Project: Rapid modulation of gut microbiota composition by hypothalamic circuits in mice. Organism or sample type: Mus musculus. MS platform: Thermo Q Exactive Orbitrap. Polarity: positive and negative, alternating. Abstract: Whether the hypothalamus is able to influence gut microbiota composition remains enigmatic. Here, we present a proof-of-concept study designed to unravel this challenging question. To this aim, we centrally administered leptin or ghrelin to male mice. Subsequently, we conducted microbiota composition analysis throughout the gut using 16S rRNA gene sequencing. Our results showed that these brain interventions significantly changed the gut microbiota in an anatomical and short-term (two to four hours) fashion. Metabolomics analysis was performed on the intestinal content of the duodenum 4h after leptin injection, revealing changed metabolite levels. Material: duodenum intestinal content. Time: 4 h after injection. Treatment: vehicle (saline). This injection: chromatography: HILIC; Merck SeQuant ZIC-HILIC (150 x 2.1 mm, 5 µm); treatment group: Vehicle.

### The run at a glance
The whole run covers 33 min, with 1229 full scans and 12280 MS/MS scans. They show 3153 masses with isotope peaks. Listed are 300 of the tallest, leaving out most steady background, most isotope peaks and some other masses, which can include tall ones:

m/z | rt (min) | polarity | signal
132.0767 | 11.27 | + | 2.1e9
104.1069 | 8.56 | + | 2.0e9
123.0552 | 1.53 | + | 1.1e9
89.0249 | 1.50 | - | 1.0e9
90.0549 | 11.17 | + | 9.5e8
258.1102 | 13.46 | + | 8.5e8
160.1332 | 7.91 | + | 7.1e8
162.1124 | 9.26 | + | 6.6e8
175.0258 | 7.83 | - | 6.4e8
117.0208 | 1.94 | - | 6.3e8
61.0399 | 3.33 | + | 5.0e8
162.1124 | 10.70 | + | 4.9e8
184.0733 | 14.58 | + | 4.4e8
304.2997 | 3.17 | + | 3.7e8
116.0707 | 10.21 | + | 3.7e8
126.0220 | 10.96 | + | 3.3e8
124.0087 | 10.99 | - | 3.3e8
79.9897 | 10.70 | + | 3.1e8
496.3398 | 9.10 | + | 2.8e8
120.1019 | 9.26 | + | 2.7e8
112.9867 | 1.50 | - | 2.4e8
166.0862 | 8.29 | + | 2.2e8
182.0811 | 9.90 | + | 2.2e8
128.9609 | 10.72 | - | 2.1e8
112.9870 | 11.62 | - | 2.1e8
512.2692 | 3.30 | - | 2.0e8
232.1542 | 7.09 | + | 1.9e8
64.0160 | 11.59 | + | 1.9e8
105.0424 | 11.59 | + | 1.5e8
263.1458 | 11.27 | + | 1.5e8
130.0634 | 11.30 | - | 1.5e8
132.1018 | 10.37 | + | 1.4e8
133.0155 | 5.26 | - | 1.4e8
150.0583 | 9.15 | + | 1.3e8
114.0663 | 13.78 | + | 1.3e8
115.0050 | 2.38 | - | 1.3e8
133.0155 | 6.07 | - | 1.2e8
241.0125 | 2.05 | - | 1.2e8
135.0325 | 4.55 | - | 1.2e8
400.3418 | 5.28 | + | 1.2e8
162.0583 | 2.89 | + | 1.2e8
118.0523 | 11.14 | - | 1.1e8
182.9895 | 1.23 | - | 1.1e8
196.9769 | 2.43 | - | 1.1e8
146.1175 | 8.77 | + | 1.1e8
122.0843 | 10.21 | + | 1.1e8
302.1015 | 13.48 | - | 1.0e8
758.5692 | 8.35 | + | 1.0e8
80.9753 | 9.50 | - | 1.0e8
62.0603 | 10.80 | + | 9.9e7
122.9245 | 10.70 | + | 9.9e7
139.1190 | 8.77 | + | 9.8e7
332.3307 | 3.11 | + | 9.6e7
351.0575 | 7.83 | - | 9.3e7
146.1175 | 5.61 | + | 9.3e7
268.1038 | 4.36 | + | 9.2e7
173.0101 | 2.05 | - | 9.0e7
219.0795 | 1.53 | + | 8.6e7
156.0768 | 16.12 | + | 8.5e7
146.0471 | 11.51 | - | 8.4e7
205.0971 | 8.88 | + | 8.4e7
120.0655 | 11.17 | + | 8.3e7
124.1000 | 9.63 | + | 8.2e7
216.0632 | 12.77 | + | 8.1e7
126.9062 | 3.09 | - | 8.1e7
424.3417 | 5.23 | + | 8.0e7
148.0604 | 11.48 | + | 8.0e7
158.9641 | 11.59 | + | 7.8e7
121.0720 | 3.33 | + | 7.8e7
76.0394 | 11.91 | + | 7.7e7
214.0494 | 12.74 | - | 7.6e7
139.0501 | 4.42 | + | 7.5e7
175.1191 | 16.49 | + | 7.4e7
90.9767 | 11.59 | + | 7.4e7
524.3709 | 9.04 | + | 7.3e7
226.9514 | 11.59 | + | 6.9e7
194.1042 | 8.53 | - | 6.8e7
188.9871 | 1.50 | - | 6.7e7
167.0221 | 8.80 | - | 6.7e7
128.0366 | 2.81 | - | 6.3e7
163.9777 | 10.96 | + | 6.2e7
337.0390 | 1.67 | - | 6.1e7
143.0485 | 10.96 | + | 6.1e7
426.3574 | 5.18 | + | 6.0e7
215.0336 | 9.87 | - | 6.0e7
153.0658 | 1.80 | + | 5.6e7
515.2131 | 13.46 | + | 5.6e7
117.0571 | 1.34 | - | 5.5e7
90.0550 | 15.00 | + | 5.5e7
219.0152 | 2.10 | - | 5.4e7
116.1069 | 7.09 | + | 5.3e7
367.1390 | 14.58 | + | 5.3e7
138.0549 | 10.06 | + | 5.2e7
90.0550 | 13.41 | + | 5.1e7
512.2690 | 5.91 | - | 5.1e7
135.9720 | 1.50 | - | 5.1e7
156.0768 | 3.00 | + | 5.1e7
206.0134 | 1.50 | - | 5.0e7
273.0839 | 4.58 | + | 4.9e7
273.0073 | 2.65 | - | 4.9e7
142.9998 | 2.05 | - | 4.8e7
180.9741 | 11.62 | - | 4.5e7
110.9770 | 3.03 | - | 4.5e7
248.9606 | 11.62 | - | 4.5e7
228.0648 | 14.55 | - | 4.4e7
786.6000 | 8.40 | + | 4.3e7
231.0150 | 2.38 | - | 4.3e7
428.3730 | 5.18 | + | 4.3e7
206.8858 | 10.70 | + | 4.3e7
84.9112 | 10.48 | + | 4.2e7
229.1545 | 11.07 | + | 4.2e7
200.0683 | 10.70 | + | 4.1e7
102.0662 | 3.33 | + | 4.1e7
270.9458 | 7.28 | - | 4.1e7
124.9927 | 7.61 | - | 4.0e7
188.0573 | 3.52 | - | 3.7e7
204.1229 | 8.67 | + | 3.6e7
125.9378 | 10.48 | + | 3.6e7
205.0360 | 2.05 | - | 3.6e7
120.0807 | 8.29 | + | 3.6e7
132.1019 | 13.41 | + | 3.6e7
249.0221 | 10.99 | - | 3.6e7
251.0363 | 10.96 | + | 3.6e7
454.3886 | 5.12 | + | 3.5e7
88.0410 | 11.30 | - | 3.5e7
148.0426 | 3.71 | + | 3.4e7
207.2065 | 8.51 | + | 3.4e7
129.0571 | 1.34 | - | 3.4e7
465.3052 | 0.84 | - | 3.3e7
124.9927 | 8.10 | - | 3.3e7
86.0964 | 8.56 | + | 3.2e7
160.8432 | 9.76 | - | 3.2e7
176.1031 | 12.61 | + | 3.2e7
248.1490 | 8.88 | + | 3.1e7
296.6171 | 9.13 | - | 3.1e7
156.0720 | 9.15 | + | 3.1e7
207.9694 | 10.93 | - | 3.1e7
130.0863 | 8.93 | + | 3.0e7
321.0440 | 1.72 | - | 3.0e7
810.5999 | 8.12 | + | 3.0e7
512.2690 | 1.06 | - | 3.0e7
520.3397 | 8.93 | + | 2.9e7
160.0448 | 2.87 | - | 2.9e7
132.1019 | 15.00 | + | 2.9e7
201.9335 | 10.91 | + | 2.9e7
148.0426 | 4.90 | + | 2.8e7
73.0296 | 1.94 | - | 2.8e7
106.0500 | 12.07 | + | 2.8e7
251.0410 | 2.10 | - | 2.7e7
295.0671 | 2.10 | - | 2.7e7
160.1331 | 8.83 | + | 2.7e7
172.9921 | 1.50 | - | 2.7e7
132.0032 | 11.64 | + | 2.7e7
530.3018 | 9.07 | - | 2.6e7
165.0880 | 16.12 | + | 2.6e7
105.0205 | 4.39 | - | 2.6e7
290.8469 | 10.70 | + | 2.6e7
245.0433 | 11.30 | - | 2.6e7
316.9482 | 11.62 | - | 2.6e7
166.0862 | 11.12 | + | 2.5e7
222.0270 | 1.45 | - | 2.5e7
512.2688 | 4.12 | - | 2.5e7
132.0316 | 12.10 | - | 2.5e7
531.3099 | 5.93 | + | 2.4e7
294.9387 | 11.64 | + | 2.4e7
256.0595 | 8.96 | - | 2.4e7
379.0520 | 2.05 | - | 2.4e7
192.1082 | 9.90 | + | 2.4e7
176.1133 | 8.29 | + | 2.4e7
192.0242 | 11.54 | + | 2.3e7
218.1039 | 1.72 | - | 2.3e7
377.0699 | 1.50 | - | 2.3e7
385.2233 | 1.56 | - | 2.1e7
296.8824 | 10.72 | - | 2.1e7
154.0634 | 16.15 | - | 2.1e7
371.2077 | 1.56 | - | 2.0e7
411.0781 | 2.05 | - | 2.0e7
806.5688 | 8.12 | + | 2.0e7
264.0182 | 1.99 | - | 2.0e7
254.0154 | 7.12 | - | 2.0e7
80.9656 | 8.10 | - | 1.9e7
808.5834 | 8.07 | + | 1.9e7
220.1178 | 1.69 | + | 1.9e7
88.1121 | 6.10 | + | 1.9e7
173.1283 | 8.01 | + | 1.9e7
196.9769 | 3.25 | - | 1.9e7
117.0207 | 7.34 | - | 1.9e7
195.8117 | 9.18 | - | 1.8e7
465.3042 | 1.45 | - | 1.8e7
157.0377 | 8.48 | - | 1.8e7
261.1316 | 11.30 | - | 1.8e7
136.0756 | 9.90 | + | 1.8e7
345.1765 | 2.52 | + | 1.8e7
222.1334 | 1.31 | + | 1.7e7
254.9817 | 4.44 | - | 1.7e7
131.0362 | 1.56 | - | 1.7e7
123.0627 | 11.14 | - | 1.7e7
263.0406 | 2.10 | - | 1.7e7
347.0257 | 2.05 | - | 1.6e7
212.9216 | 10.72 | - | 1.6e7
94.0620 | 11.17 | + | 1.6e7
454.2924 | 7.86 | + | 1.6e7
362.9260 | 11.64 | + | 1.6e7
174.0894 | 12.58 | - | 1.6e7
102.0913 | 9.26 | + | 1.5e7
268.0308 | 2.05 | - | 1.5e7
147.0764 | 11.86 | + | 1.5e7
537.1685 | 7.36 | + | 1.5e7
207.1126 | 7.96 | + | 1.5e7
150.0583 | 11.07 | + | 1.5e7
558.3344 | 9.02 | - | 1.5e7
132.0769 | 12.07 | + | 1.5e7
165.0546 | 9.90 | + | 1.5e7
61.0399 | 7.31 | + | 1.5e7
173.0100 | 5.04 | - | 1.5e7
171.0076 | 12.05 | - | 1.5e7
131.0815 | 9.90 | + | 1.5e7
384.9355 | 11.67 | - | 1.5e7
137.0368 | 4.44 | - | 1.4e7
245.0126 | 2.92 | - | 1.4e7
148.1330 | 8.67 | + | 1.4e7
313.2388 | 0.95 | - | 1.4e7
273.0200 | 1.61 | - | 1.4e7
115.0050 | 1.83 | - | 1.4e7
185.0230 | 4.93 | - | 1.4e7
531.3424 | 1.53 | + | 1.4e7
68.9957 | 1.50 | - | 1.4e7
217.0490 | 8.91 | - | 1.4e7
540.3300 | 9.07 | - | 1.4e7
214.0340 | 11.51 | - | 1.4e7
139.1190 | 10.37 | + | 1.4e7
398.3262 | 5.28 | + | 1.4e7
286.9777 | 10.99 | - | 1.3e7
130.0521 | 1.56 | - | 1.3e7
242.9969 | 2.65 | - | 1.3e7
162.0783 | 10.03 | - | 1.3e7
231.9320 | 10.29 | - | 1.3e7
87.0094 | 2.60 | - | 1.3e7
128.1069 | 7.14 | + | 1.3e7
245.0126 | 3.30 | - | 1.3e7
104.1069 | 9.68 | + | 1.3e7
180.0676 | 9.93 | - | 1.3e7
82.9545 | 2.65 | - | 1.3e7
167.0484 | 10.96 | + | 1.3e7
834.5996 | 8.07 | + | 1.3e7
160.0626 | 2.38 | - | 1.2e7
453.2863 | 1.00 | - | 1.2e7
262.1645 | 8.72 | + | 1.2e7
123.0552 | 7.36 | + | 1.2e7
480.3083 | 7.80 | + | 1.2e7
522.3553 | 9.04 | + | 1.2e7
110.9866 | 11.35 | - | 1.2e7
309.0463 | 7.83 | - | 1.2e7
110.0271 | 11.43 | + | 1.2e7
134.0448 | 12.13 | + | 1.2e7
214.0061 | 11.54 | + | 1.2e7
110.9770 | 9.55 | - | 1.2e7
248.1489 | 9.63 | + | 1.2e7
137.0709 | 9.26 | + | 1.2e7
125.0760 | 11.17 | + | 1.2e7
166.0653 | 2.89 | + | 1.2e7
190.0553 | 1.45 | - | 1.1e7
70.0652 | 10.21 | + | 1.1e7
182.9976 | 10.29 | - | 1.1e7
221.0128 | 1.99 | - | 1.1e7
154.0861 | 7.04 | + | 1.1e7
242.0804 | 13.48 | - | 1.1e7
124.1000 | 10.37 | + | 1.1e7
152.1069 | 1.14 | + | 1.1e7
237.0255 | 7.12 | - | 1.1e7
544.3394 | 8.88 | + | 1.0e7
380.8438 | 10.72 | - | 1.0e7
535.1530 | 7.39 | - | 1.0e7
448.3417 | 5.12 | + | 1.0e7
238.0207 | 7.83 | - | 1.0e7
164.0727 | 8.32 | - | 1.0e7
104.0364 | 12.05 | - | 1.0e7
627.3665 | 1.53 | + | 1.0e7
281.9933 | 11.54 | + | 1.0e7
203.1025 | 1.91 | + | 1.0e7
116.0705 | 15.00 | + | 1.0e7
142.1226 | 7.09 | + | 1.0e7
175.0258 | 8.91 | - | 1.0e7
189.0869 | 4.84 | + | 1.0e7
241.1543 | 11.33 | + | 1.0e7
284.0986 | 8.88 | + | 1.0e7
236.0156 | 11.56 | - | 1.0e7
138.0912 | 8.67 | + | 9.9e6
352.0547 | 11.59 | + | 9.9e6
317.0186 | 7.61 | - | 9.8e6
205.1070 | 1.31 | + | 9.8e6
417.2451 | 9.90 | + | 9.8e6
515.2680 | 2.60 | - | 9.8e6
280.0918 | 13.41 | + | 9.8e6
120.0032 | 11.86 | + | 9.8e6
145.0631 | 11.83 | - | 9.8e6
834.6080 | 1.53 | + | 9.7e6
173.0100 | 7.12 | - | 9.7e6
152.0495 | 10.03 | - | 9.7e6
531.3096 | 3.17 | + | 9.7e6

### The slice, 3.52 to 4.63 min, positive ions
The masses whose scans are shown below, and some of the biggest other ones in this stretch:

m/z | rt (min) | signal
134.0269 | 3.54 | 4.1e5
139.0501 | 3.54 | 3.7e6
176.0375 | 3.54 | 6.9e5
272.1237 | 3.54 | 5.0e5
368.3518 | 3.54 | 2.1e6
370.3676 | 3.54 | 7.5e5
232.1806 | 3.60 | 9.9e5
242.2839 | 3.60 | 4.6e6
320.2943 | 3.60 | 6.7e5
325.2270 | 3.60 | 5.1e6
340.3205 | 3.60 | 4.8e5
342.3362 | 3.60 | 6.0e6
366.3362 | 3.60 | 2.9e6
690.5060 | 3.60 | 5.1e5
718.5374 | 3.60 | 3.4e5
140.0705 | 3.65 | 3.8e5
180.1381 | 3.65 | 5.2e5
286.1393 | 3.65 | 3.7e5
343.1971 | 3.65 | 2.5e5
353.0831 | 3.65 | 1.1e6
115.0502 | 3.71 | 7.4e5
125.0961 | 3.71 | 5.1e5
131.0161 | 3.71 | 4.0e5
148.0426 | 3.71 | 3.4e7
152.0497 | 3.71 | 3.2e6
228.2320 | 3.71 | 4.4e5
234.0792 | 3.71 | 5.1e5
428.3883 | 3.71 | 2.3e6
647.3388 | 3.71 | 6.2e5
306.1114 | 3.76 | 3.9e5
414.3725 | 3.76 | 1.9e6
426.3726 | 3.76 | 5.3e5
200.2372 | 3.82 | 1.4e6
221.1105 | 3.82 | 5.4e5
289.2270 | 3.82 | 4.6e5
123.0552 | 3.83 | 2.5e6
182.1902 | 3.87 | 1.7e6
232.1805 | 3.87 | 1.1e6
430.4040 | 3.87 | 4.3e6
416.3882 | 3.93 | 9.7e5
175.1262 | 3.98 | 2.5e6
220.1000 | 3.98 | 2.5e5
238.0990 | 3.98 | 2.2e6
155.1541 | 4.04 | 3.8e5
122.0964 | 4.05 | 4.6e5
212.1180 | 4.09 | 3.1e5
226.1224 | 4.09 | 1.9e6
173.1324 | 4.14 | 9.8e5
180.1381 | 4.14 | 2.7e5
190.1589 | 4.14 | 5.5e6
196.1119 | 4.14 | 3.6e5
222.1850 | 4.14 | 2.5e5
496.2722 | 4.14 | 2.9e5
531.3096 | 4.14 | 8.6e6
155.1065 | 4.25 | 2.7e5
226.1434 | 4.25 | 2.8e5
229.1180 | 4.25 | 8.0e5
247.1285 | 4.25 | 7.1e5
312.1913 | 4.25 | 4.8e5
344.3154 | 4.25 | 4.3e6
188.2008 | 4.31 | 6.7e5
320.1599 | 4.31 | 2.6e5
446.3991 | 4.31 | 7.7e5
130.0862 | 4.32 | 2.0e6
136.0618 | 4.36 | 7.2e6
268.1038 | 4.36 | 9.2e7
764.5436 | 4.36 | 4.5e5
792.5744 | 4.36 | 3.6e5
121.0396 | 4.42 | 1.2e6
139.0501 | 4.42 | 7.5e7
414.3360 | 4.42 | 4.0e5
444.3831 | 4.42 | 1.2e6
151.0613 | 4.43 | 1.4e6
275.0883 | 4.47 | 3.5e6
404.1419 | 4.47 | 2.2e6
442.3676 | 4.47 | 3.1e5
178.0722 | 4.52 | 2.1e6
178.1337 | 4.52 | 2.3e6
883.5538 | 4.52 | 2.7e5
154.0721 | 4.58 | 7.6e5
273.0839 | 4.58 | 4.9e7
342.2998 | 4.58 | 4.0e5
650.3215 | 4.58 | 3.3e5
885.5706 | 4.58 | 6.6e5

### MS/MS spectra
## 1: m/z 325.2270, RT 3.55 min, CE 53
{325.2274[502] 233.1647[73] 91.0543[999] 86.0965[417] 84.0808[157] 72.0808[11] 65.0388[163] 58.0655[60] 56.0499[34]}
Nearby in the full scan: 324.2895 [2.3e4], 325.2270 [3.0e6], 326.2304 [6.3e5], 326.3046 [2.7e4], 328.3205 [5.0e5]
Putatively Denatonium (C21H29N2O, [M]+): C(=O)(C[N+](CC)(CC)Cc1ccccc1)Nc1c(C)cccc1C.
Assigned peaks:
325.2274 = C21H29N2O+ precursor
233.1647 = C14H21N2O+ (loss of C7H8)
91.0543 = C7H7+ benzyl/tropylium
86.0965 = C5H12N+
84.0808 = C5H10N+
72.0808 = C4H10N+
65.0388 = C5H5+
58.0655 = C3H8N+
56.0499 = C3H6N+

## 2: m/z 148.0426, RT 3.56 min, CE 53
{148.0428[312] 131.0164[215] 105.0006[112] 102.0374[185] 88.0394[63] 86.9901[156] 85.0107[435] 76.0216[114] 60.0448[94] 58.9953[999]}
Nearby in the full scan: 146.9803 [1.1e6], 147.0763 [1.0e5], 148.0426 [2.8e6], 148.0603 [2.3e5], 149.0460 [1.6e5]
[M+H]+ of C5H9NO2S, probably 2-methyl-1,3-thiazolidine-4-carboxylic acid, CC1NC(C(=O)O)CS1. Confidence 0.70.
Assigned peaks:
148.0428 = C5H10NO2S+ precursor
131.0164 = C5H7O2S+ (loss of NH3)
105.0006 = C3H5O2S+ (loss of C2H5N)
102.0374 = C4H8NS+ (loss of CH2O2)
88.0394 = C3H6NO2+ (loss of C2H4S)
86.9901 = C3H3OS+ (loss of C2H7NO)
85.0107 = C4H5S+ (loss of CH5NO2)
76.0216 = C2H6NS+ (loss of C3H4O2)
60.0448 = C2H6NO+ (loss of C3H4OS)
58.9953 = C2H3S+ (loss of C3H7NO2)
Ranked candidates for C5H9NO2S [M+H]+:
2-methyl-1,3-thiazolidine-4-carboxylic acid, CC1NC(C(=O)O)CS1 (0.70)
something else (0.30)

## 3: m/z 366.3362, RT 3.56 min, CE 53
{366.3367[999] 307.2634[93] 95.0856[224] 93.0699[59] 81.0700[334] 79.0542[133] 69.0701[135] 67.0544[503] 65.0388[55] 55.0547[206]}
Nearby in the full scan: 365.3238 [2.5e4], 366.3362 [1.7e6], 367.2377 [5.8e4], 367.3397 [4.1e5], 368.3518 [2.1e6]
Likely formula C23H44NO2 ([M]+, ion C23H44NO2+). Confidence 0.75.
Assigned peaks:
366.3367 = C23H44NO2+ precursor
307.2634 = C20H35O2+ (loss of C3H9N)
95.0856 = C7H11+
93.0699 = C7H9+
81.0700 = C6H9+
79.0542 = C6H7+
69.0701 = C5H9+
67.0544 = C5H7+
65.0388 = C5H5+
55.0547 = C4H7+

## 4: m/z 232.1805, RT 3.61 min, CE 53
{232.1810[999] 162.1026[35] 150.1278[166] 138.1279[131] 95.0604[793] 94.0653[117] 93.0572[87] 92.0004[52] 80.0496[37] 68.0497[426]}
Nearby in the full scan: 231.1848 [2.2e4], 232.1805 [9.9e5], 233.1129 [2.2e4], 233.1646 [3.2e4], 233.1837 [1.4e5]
Likely formula C14H21N3 ([M+H]+, ion C14H22N3+). Confidence 0.92.
Assigned peaks:
232.1810 = C14H22N3+ precursor
162.1026 = C9H12N3+ (loss of C5H10)
150.1278 = C10H16N+ (loss of C4H6N2)
138.1279 = C9H16N+ (loss of C5H6N2)
95.0604 = C5H7N2+ (loss of C9H15N)
94.0653 = C6H8N+ (loss of C8H14N2)
93.0572 = C6H7N+•
80.0496 = C5H6N+ (loss of C9H16N2)
68.0497 = C4H6N+ (loss of C10H16N2)

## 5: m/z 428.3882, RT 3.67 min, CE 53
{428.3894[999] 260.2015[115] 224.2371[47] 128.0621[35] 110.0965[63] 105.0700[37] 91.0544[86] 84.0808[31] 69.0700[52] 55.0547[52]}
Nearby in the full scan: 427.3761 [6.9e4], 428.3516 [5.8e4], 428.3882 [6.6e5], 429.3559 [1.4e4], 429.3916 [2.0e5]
Best formula C29H49NO as [M+H]+; not identified further.
Assigned peaks:
428.3894 = C29H50NO+ precursor
260.2015 = C17H26NO+ (loss of C12H24)
224.2371 = C15H30N+
128.0621 = C10H8+•
110.0965 = C7H12N+
105.0700 = C8H9+
91.0544 = C7H7+
84.0808 = C5H10N+
69.0700 = C5H9+
55.0547 = C4H7+

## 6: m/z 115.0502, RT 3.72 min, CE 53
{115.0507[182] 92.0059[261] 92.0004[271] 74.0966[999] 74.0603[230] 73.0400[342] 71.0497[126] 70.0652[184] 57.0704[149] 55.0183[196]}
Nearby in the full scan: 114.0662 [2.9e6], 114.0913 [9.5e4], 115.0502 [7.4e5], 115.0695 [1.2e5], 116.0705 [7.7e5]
Ion formula probably C4H7N2O2+. Much of the strong signal is not assigned to this ion.

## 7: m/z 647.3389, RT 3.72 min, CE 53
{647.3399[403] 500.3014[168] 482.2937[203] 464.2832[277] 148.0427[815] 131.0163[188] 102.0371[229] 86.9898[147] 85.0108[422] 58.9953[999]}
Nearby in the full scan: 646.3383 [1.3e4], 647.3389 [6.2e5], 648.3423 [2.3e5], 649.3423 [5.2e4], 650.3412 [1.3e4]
No formula scored well. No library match.

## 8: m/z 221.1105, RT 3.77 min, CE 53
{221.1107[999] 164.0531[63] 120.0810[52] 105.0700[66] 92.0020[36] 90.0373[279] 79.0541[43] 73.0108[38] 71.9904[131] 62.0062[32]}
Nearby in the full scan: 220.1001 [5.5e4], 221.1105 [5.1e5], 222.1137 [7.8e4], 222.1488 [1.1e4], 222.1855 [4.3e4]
C12H16N2S, [M+H]+: Xylazine or an isomer (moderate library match). Cc1cccc(C)c1NC1=NCCCS1.
Assigned peaks:
221.1107 = C12H17N2S+ precursor
164.0531 = C9H10NS+ (loss of C3H7N)
120.0810 = C8H10N+ (loss of C4H7NS)
105.0700 = C8H9+ (loss of C4H8N2S)
90.0373 = C3H8NS+ (loss of C9H9N)
73.0108 = C3H5S+ (loss of C9H12N2)
71.9904 = C2H2NS+ (loss of C10H15N)
62.0062 = CH4NS+ (loss of C11H13N)

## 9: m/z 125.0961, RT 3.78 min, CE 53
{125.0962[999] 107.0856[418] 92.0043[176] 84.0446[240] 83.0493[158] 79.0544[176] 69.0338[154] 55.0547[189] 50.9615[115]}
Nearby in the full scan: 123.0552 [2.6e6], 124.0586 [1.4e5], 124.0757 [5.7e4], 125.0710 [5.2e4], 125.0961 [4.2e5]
Likely formula C8H12O ([M+H]+, ion C8H13O+). Confidence 0.95.
Assigned peaks:
125.0962 = C8H13O+ precursor
107.0856 = C8H11+ (loss of H2O)
83.0493 = C5H7O+ (loss of C3H6)
79.0544 = C6H7+ (loss of C2H6O)
69.0338 = C4H5O+ (loss of C4H8)
55.0547 = C4H7+ (loss of C4H6O)
Ranked candidates for C8H12O [M+H]+:
6-Methyl-3,5-heptadien-2-one, CC(=O)C=CC=C(C)C (0.06)
3,6-dimethylcyclohex-2-en-1-one, CC1=CC(=O)C(C)CC1 (0.05)
2,4-Octadienal, CCCC=CC=CC=O (0.05)
2-methylhepta-2,5-dien-4-one, CC=CC(=O)C=C(C)C (0.04)
4-methylhepta-3,5-dien-2-one, CC=CC(C)=CC(C)=O (0.04)
something else (0.76)

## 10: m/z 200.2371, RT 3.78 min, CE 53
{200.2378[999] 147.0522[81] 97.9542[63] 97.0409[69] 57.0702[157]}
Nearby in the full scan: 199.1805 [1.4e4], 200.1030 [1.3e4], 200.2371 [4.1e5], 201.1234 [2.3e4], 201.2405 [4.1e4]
Composition C13H30N+; not identified further.

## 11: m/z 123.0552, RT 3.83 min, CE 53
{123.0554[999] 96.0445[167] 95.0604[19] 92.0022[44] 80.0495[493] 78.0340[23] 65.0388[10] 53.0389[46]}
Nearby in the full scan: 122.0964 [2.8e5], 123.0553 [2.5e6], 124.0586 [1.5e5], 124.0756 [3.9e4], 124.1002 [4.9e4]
Composition C6H7N2O+; not identified further. Confidence 1.00. Likely class: Pyridines and derivatives.
Assigned peaks:
123.0554 = C6H7N2O+ precursor
96.0445 = C5H6NO+ (loss of HCN)
80.0495 = C5H6N+ (loss of HNCO)
78.0340 = C5H4N+ (loss of CH3NO)
53.0389 = C4H5+ (loss of C2H2N2O)

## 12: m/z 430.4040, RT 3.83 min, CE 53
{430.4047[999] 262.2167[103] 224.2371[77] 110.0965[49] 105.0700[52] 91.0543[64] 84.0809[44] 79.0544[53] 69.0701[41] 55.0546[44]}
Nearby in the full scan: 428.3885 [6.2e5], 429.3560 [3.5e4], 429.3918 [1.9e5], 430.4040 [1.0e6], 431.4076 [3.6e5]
Formula only (level 4): C29H51NO, [M+H]+.
Assigned peaks:
430.4047 = C29H52NO+ precursor
262.2167 = C17H28NO+ (loss of C12H24)
224.2371 = C15H30N+
110.0965 = C7H12N+
105.0700 = C8H9+
91.0543 = C7H7+
84.0809 = C5H10N+
79.0544 = C6H7+
69.0701 = C5H9+
55.0546 = C4H7+

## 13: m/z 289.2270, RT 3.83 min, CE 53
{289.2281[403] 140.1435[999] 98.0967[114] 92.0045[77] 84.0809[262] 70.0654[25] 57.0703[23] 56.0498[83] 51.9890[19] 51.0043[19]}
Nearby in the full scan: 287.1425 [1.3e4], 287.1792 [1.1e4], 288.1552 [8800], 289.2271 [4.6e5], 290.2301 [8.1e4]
[M+H]+, C18H28N2O, CCCCN1CCCCC1C(=O)Nc1c(C)cccc1C, Bupivacaine [level 2].
Assigned peaks:
289.2281 = C18H29N2O+ precursor
140.1435 = C9H18N+ (loss of C9H11NO)
98.0967 = C6H12N+ (loss of C12H17NO)
84.0809 = C5H10N+ tetrahydropyridinium (piperidine type)
70.0654 = C4H8N+
57.0703 = C4H9+
56.0498 = C3H6N+

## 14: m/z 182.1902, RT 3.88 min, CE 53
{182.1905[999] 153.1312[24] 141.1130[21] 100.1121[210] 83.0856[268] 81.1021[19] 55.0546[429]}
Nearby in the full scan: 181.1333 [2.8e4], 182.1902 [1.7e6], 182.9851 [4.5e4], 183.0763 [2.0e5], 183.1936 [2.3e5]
Composition C12H24N+; not identified further. Confidence 1.00.
Assigned peaks:
182.1905 = C12H24N+ precursor
100.1121 = C6H14N+ (loss of C6H10)
83.0856 = C6H11+ (loss of C6H13N)
55.0546 = C4H7+ (loss of C8H17N)

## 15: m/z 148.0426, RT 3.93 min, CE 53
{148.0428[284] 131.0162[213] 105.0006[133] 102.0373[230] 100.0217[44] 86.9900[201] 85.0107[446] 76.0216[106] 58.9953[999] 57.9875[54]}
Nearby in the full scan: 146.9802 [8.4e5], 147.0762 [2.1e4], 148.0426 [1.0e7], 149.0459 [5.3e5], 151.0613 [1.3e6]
[M+H]+ of C5H9NO2S, probably 2-methyl-1,3-thiazolidine-4-carboxylic acid, CC1NC(C(=O)O)CS1. Confidence 0.71.
Assigned peaks:
148.0428 = C5H10NO2S+ precursor
131.0162 = C5H7O2S+ (loss of NH3)
105.0006 = C3H5O2S+ (loss of C2H5N)
102.0373 = C4H8NS+ (loss of CH2O2)
100.0217 = C4H6NS+ (loss of CH4O2)
86.9900 = C3H3OS+ (loss of C2H7NO)
85.0107 = C4H5S+ (loss of CH5NO2)
76.0216 = C2H6NS+ (loss of C3H4O2)
58.9953 = C2H3S+ (loss of C3H7NO2)
Ranked candidates for C5H9NO2S [M+H]+:
2-methyl-1,3-thiazolidine-4-carboxylic acid, CC1NC(C(=O)O)CS1 (0.71)
something else (0.29)

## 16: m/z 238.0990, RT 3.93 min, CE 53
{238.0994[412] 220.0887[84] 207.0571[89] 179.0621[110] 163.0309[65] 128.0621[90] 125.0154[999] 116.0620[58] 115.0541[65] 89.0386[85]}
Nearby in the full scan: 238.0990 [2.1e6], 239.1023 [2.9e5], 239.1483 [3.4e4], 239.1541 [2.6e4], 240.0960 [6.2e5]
Ketamine, C13H16ClNO, [M+H]+, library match (level 2). SMILES CNC1(c2ccccc2Cl)CCCCC1=O.
Assigned peaks:
238.0994 = C13H17ClNO+ precursor
163.0309 = C10H8Cl+ (loss of C3H9NO)
125.0154 = C7H6Cl+ chlorobenzyl
115.0541 = C9H7+ (loss of C4H10ClNO)
89.0386 = C7H5+ (loss of C6H12ClNO)

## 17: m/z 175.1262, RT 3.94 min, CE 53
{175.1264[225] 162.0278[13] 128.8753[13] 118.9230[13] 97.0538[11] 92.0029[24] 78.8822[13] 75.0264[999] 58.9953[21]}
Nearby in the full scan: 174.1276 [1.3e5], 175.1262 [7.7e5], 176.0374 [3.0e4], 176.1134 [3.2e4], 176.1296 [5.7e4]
Likely formula C8H18N2S ([M+H]+, ion C8H19N2S+). Confidence 0.99.
Assigned peaks:
175.1264 = C8H19N2S+ precursor
75.0264 = C3H7S+ (loss of C5H12N2)

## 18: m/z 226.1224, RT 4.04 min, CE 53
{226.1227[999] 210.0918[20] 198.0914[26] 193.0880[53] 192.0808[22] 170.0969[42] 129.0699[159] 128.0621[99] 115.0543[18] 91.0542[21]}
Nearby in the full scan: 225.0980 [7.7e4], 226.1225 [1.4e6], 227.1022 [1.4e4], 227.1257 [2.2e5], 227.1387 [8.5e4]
Likely formula C15H15NO ([M+H]+, ion C15H16NO+). Confidence 0.84.
Assigned peaks:
226.1227 = C15H16NO+ precursor
210.0918 = C14H12NO+ (loss of CH4)
198.0914 = C13H12NO+ (loss of C2H4)
193.0880 = C14H11N+•
192.0808 = C14H10N+
170.0969 = C12H12N+ (loss of C3H4O)
129.0699 = C10H9+ (loss of C5H7NO)
128.0621 = C10H8+•
115.0543 = C9H7+ (loss of C6H9NO)
91.0542 = C7H7+ (loss of C8H9NO)

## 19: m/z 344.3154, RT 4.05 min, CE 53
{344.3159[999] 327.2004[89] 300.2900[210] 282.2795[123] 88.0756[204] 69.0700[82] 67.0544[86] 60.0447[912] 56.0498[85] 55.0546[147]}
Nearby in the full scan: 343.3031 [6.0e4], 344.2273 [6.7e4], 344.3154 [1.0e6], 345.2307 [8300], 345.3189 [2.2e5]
Ion formula probably C20H42NO3+. Confidence 0.74.
Assigned peaks:
344.3159 = C20H42NO3+ precursor
300.2900 = C18H38NO2+ (loss of C2H4O)
282.2795 = C18H36NO+ (loss of C2H6O2)
88.0756 = C4H10NO+
69.0700 = C5H9+
67.0544 = C5H7+
60.0447 = C2H6NO+
56.0498 = C3H6N+
55.0546 = C4H7+
Ranked candidates for C20H41NO3 [M+H]+:
4-(hydroxymethyl)-2-methyl-6-tetradecyl-1,3-oxazinan-5-ol, CCCCCCCCCCCCCCC1OC(C)NC(CO)C1O (0.07)
something else (0.93)

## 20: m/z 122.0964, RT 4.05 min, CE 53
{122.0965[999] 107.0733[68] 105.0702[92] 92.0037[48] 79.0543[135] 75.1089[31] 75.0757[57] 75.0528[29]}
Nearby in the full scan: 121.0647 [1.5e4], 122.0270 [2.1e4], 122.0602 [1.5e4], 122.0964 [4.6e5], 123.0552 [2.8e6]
Likely formula C8H11N ([M+H]+, ion C8H12N+). Confidence 0.85.
Assigned peaks:
122.0965 = C8H12N+ precursor
107.0733 = C7H9N+•
105.0702 = C8H9+ (loss of NH3)
79.0543 = C6H7+ (loss of C2H5N)
Ranked candidates for C8H11N [M+H]+:
2,6-Xylidine, Cc1cccc(C)c1N (0.22)
3,5-Xylidine, Cc1cc(C)cc(N)c1 (0.09)
2,5-Xylidine, Cc1ccc(C)c(N)c1 (0.08)
2,3-Xylidine, Cc1cccc(N)c1C (0.07)
3,4-Dimethylaniline, Cc1ccc(N)cc1C (0.07)
something else (0.47)

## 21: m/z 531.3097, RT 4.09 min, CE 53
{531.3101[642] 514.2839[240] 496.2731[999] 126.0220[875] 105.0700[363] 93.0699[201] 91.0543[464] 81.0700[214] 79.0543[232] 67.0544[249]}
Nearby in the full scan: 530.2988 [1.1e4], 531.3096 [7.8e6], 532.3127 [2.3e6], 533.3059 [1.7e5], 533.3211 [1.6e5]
Ion C26H47N2O7S+; neutral C26H43NO7S, RDBE 6; structure open.
Assigned peaks:
531.3101 = C26H47N2O7S+ precursor
514.2839 = C26H44NO7S+ (loss of NH3)
496.2731 = C26H42NO6S+ (loss of H2O + NH3)
126.0220 = C2H8NO3S+
105.0700 = C8H9+
93.0699 = C7H9+
91.0543 = C7H7+
81.0700 = C6H9+
79.0543 = C6H7+
67.0544 = C5H7+

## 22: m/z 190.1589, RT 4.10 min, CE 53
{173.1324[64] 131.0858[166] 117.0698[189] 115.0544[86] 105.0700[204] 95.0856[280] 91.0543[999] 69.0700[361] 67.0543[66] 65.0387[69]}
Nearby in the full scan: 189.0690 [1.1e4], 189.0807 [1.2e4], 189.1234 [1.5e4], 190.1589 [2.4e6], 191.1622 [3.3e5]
Composition C13H20N+; not identified further. Confidence 1.00.
Assigned peaks:
173.1324 = C13H17+ (loss of NH3)
131.0858 = C10H11+ (loss of C3H9N)
117.0698 = C9H9+ (loss of C4H11N)
105.0700 = C8H9+ (loss of C5H11N)
95.0856 = C7H11+ (loss of C6H9N)
91.0543 = C7H7+ (loss of C6H13N)
69.0700 = C5H9+ (loss of C8H11N)
67.0543 = C5H7+ (loss of C8H13N)
65.0387 = C5H5+ (loss of C8H15N)

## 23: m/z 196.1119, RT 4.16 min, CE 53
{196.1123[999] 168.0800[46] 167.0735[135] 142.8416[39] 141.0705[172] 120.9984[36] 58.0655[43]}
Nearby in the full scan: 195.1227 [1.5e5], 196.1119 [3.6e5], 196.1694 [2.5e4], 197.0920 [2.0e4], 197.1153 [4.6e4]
Composition C14H14N+; not identified further. Confidence 0.98.
Assigned peaks:
196.1123 = C14H14N+ precursor
168.0800 = C12H10N+ (loss of C2H4)
167.0735 = C12H9N+•
141.0705 = C11H9+ (loss of C3H5N)
58.0655 = C3H8N+ (loss of C11H6)

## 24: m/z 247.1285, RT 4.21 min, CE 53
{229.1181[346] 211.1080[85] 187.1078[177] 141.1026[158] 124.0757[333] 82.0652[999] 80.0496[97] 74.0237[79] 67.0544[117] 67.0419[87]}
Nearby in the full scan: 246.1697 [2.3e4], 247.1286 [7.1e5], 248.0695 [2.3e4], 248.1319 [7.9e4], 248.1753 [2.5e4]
Likely formula C10H18N2O5 ([M+H]+, ion C10H19N2O5+). Confidence 0.98.
Assigned peaks:
229.1181 = C10H17N2O4+ (loss of H2O)
211.1080 = C10H15N2O3+ (loss of 2 H2O)
187.1078 = C8H15N2O3+ (loss of C2H4O2)
141.1026 = C7H13N2O+ (loss of C3H6O4)
124.0757 = C7H10NO+ (loss of C3H9NO4)
82.0652 = C5H8N+ (loss of C5H11NO5)
80.0496 = C5H6N+ (loss of C5H13NO5)
74.0237 = C2H4NO2+ (loss of C8H15NO3)
67.0544 = C5H7+ (loss of C5H12N2O5)
Ranked candidates for C10H18N2O5 [M+H]+:
CC(=O)NCC(O)CCC(NC(C)=O)C(=O)O (in silico) (0.13)
something else (0.87)

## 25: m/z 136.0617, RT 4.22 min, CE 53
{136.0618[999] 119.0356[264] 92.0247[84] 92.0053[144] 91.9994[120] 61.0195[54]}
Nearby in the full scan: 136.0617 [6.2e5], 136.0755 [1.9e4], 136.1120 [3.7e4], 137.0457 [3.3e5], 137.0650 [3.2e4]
Composition C5H6N5+; not identified further. Possibly formed in the source. Confidence 1.00.
Assigned peaks:
136.0618 = C5H6N5+ precursor
119.0356 = C5H3N4+ (loss of NH3)
92.0247 = C4H2N3+ (loss of CH4N2)

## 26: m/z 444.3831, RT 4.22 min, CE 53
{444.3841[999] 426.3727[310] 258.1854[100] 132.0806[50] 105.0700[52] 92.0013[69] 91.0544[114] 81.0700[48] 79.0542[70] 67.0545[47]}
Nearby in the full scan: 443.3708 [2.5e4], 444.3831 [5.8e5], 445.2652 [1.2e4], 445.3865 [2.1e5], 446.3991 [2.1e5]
Ion formula probably C29H50NO2+. Confidence 0.61.
Assigned peaks:
444.3841 = C29H50NO2+ precursor
426.3727 = C29H48NO+ (loss of H2O)
258.1854 = C17H24NO+ (loss of C12H26O)
132.0806 = C9H10N+
105.0700 = C8H9+
91.0544 = C7H7+
81.0700 = C6H9+
79.0542 = C6H7+
67.0545 = C5H7+

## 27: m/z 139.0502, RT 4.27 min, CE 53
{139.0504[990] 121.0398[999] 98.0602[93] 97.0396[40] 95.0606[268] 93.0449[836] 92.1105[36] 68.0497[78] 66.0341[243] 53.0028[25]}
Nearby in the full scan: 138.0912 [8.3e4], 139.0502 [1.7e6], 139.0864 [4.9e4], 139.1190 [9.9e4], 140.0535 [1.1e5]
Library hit: Urocanic acid; C6H6N2O2; [M+H]+; O=C(O)C=Cc1cnc[nH]1.
Assigned peaks:
139.0504 = C6H7N2O2+ precursor
121.0398 = C6H5N2O+ (loss of H2O)
97.0396 = C4H5N2O+ (loss of C2H2O)
95.0606 = C5H7N2+ (loss of CO2)
93.0449 = C5H5N2+ (loss of CH2O2)
68.0497 = C4H6N+ (loss of C2HNO2)
66.0341 = C4H4N+ (loss of C2H3NO2)

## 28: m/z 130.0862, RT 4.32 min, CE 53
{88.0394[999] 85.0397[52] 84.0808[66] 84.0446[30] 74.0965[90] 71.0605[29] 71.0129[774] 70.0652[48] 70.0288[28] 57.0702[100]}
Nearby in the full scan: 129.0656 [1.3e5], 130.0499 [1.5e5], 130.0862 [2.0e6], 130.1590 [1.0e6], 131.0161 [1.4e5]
Likely formula C6H11NO2 ([M+H]+, ion C6H12NO2+). Confidence 0.95.
Assigned peaks:
88.0394 = C3H6NO2+ (loss of C3H6)
84.0808 = C5H10N+ (loss of CH2O2)
74.0965 = C4H12N+ (loss of C2O2)
71.0129 = C3H3O2+ (loss of C3H9N)
70.0652 = C4H8N+ (loss of C2H4O2)
57.0702 = C4H9+ (loss of C2H3NO2)
Ranked candidates for C6H11NO2 [M+H]+:
CC(C)NC(=O)C=CO (in silico) (0.09)
3-propoxyprop-2-enamide, CCCOC=CC(N)=O (0.03)
3-hydroxy-N-propylprop-2-enamide, CCCNC(=O)C=CO (0.03)
something else (0.85)

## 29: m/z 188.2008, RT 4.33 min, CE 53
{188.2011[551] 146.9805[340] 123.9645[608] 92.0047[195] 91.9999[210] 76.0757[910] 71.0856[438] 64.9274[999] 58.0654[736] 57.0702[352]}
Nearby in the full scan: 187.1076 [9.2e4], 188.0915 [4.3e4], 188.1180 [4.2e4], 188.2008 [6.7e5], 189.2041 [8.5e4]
Composition C11H26NO+; not identified further.

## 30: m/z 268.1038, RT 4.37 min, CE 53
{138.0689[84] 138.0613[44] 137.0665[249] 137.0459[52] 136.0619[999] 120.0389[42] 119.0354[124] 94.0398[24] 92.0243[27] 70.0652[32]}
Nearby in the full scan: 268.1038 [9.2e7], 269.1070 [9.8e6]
[M+H]+ of C10H13N5O4. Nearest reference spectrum Adenosine, Nc1ncnc2c1ncn2C1OC(CO)C(O)C1O; the fit is partial, so an isomer is as likely.
Assigned peaks:
136.0619 = C5H6N5+ (loss of C5H8O4)
119.0354 = C5H3N4+ (loss of C5H11NO4)
94.0398 = C4H4N3+ (loss of C6H10N2O4)

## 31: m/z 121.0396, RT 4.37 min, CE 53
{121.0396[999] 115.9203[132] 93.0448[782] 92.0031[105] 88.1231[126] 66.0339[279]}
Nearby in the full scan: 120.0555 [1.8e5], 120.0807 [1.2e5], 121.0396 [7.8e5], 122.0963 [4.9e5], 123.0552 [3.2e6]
Appears at about the same time as scan 27, and together they fit one molecule, C6H6N2O2, as [M+H]+ there and [M+H-H2O]+ here. So this ion is probably C6H5N2O+.
Assigned peaks:
121.0396 = C6H5N2O+ precursor
93.0448 = C5H5N2+ (loss of CO)
66.0339 = C4H4N+ (loss of C2HNO)

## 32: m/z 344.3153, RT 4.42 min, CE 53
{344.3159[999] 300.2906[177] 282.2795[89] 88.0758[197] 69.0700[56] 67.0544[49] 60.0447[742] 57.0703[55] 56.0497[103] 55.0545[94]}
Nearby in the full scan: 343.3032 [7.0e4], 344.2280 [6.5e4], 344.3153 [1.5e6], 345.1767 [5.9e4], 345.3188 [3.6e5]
Ion formula probably C20H42NO3+. Confidence 0.74.
Assigned peaks:
344.3159 = C20H42NO3+ precursor
300.2906 = C18H38NO2+ (loss of C2H4O)
282.2795 = C18H36NO+ (loss of C2H6O2)
88.0758 = C4H10NO+
69.0700 = C5H9+
67.0544 = C5H7+
60.0447 = C2H6NO+
57.0703 = C4H9+
56.0497 = C3H6N+
55.0545 = C4H7+
Ranked candidates for C20H41NO3 [M+H]+:
4-(hydroxymethyl)-2-methyl-6-tetradecyl-1,3-oxazinan-5-ol, CCCCCCCCCCCCCCC1OC(C)NC(CO)C1O (0.07)
something else (0.93)

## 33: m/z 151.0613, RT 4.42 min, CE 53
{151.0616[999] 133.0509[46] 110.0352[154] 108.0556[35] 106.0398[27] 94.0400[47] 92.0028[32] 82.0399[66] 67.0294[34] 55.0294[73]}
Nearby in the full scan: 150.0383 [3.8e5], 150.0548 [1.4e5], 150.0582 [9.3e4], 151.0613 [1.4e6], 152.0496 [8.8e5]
Level 3: related to the [M+H]+ ion of Hypoxanthine, O=c1[nH]cnc2[nH]cnc12, with +CH2 (+14.0157 Da). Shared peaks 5, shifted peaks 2. Likely C6H6N4O, observed as [M+H]+. The formula is firmer than the structure.
Assigned peaks:
151.0616 = C6H7N4O+ precursor
133.0509 = C6H5N4+ (loss of H2O)
110.0352 = C4H4N3O+ (loss of C2H3N)
108.0556 = C5H6N3+ (loss of HNCO)
106.0398 = C5H4N3+ (loss of CH3NO)
94.0400 = C4H4N3+ (loss of C2H3NO)
82.0399 = C3H4N3+ (loss of C3H3NO)
67.0294 = C3H3N2+ (loss of C3H4N2O)
55.0294 = C2H3N2+ (loss of C4H4N2O)

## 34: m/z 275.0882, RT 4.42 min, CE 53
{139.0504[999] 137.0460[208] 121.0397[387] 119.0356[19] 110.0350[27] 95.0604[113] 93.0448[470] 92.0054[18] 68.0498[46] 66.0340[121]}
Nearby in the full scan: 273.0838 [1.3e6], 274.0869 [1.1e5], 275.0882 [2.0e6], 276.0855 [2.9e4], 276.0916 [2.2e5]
By mass alone: 139.0504 C6H7N2O2+, 137.0460 C5H5N4O+, 95.0604 C5H7N2+, 93.0448 C5H5N2+, 66.0340 C4H4N+. Tentative formulas, best first: C11H19N2O2S2+ 0.26. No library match.

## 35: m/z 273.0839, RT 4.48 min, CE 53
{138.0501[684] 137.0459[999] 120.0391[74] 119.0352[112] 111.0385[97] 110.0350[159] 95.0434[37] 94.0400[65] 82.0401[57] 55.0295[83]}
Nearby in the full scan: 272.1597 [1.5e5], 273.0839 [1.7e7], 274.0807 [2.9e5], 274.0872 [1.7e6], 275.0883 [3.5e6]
Ion formula probably C10H9N8O2+. Confidence 0.55.
Assigned peaks:
137.0459 = C5H5N4O+ (loss of C5H4N4O)
119.0352 = C5H3N4+ (loss of C5H6N4O2)
110.0350 = C4H4N3O+ (loss of C6H5N5O)
94.0400 = C4H4N3+ (loss of C6H5N5O2)
82.0401 = C3H4N3+ (loss of C7H5N5O2)
55.0295 = C2H3N2+

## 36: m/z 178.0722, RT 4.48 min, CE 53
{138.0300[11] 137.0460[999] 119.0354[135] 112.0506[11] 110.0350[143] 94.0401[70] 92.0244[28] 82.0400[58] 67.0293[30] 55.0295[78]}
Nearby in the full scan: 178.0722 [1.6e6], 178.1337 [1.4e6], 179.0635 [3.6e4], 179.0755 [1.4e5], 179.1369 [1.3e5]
Composition C7H8N5O+; not identified further. Confidence 1.00.
Assigned peaks:
137.0460 = C5H5N4O+ (loss of C2H3N)
119.0354 = C5H3N4+ (loss of C2H5NO)
110.0350 = C4H4N3O+ (loss of C3H4N2)
94.0401 = C4H4N3+ (loss of C3H4N2O)
82.0400 = C3H4N3+ (loss of C4H4N2O)
55.0295 = C2H3N2+ (loss of C5H5N3O)

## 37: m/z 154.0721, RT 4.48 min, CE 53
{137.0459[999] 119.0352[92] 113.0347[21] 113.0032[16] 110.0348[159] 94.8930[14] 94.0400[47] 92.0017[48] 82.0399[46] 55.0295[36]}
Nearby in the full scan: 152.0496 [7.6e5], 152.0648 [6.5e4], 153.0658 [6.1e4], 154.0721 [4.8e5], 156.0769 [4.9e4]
Composition C5H8N5O+; not identified further. Confidence 0.99.
Assigned peaks:
137.0459 = C5H5N4O+ (loss of NH3)
119.0352 = C5H3N4+ (loss of H2O + NH3)
110.0348 = C4H4N3O+ (loss of CH4N2)
94.0400 = C4H4N3+ (loss of CH4N2O)
82.0399 = C3H4N3+ (loss of C2H4N2O)

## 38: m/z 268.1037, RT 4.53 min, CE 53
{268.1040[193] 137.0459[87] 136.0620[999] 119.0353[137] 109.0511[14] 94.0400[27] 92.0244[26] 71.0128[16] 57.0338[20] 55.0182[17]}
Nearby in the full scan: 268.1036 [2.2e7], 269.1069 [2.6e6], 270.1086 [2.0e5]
C10H13N5O4, seen as [M+H]+. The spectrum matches Adenosine, Nc1ncnc2c1ncn2C1OC(CO)C(O)C1O (MSI level 2).
Assigned peaks:
268.1040 = C10H14N5O4+ precursor
137.0459 = C5H5N4O+ (loss of C5H9NO3)
136.0620 = C5H6N5+ protonated adenine
119.0353 = C5H3N4+ (loss of C5H11NO4)
109.0511 = C4H5N4+ (loss of C6H9NO4)
94.0400 = C4H4N3+ (loss of C6H10N2O4)
92.0244 = C4H2N3+ (loss of C6H12N2O4)
71.0128 = C3H3O2+ (loss of C7H11N5O2)
57.0338 = C3H5O+

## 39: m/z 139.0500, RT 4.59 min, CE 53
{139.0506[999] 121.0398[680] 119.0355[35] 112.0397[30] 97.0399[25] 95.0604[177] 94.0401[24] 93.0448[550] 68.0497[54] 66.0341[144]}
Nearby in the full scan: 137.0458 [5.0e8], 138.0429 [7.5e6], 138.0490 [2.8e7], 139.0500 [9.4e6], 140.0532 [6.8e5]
C6H6N2O2, seen as [M+H]+. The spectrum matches Urocanic acid, O=C(O)C=Cc1cnc[nH]1 (MSI level 2).
Assigned peaks:
139.0506 = C6H7N2O2+ precursor
121.0398 = C6H5N2O+ (loss of H2O)
97.0399 = C4H5N2O+ (loss of C2H2O)
95.0604 = C5H7N2+ (loss of CO2)
93.0448 = C5H5N2+ (loss of CH2O2)
68.0497 = C4H6N+ (loss of C2HNO2)
66.0341 = C4H4N+ (loss of C2H3NO2)

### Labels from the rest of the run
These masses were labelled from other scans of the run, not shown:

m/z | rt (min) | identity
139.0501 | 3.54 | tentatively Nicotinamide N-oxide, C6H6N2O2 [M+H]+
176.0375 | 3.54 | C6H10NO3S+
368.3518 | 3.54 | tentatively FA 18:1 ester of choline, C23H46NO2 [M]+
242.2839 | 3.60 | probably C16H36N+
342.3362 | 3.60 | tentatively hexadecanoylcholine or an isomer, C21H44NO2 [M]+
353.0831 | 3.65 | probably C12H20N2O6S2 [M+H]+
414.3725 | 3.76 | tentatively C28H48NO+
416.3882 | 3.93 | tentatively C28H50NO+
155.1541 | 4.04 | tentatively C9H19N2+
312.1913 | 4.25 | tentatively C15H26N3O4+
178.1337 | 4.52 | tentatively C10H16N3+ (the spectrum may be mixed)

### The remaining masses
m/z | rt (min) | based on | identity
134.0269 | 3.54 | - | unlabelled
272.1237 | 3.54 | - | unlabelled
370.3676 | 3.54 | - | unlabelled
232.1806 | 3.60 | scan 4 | probably C14H21N3 [M+H]+
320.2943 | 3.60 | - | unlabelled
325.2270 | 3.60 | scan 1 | putatively Denatonium, C21H29N2O [M]+, usually a lab contaminant
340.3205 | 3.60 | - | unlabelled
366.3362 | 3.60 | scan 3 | probably C23H44NO2 [M]+
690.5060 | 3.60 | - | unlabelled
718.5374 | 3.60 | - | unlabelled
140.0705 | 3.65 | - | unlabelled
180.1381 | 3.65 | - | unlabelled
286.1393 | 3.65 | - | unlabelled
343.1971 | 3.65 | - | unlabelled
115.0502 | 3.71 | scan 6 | tentatively C4H7N2O2+ (the spectrum may be mixed)
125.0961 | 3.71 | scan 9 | probably C8H12O [M+H]+
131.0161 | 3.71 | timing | probably an in-source fragment of the molecule that gives 148.0426 (likely 2-methyl-1,3-thiazolidine-4-carboxylic acid)
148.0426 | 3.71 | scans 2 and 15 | likely 2-methyl-1,3-thiazolidine-4-carboxylic acid, C5H9NO2S [M+H]+
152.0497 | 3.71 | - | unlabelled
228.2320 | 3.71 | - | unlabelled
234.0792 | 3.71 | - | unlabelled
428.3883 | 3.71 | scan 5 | probably C29H49NO [M+H]+
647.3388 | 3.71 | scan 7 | unlabelled
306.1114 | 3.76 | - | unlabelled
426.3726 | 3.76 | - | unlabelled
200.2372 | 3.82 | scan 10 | probably C13H30N+
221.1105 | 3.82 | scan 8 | tentatively Xylazine or an isomer, C12H16N2S [M+H]+
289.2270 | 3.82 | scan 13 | putatively Bupivacaine, C18H28N2O [M+H]+
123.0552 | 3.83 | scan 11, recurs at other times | C6H7N2O+ (perhaps background, or a peak's tail)
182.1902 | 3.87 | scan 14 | C12H24N+
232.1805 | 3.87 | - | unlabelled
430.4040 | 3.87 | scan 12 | probably C29H51NO [M+H]+
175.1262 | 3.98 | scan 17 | probably C8H18N2S [M+H]+
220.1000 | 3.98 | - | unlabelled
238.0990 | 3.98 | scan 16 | putatively Ketamine, C13H16ClNO [M+H]+
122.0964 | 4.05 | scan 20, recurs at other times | probably C8H11N [M+H]+ (perhaps background, or a peak's tail)
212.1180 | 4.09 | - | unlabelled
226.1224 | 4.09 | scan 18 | probably C15H15NO [M+H]+
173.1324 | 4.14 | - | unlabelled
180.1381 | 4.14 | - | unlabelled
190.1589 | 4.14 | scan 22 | C13H20N+
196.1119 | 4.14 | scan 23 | C14H14N+
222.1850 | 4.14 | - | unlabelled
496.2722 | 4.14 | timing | probably an in-source fragment of the molecule that gives 531.3096 (C26H47N2O7S+)
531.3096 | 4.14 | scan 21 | C26H47N2O7S+
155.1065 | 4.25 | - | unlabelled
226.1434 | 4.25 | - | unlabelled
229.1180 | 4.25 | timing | probably [M+H-H2O]+ of the molecule that gives 247.1285 (C10H18N2O5)
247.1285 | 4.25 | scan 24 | probably C10H18N2O5 [M+H]+
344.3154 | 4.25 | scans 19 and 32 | tentatively C20H42NO3+
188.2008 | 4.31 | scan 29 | probably C11H26NO+
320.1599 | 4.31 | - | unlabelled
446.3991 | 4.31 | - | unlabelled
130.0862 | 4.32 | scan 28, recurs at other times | probably C6H11NO2 [M+H]+ (perhaps background, or a peak's tail)
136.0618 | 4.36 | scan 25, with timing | C5H6N5+, probably an in-source fragment of the molecule that gives 268.1038 (putatively Adenosine)
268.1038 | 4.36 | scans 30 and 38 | putatively Adenosine, C10H13N5O4 [M+H]+
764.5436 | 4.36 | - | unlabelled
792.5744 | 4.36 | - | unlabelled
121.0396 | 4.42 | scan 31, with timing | probably [M+H-H2O]+ of the molecule that gives 139.0501 (putatively Urocanic acid)
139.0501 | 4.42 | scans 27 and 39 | putatively Urocanic acid, C6H6N2O2 [M+H]+
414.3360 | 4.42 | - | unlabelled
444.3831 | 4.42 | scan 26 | tentatively C29H50NO2+
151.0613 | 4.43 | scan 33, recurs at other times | probably C6H6N4O [M+H]+ (perhaps background, or a peak's tail)
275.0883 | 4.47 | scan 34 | unlabelled
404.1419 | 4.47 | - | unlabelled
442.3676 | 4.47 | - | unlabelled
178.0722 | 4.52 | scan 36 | C7H8N5O+
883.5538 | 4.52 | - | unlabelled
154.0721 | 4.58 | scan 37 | C5H8N5O+
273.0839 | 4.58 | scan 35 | tentatively C10H9N8O2+
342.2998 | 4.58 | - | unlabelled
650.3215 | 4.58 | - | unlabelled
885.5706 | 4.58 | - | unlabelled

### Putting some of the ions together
- At 3.71 min, 2 masses probably come from one molecule, likely 2-methyl-1,3-thiazolidine-4-carboxylic acid (C5H9NO2S): 148.0426 [M+H]+ and 131.0161 fragment.
- At 4.25 min, 2 masses probably come from one molecule, C10H18N2O5: 247.1285 [M+H]+ and 229.1180 [M+H-H2O]+.
- At 4.36 min, 2 masses probably come from one molecule, putatively Adenosine (C10H13N5O4): 268.1038 [M+H]+ and 136.0618 fragment.
- At 4.42 min, 2 masses probably come from one molecule, putatively Urocanic acid (C6H6N2O2): 139.0501 [M+H]+ and 121.0396 [M+H-H2O]+.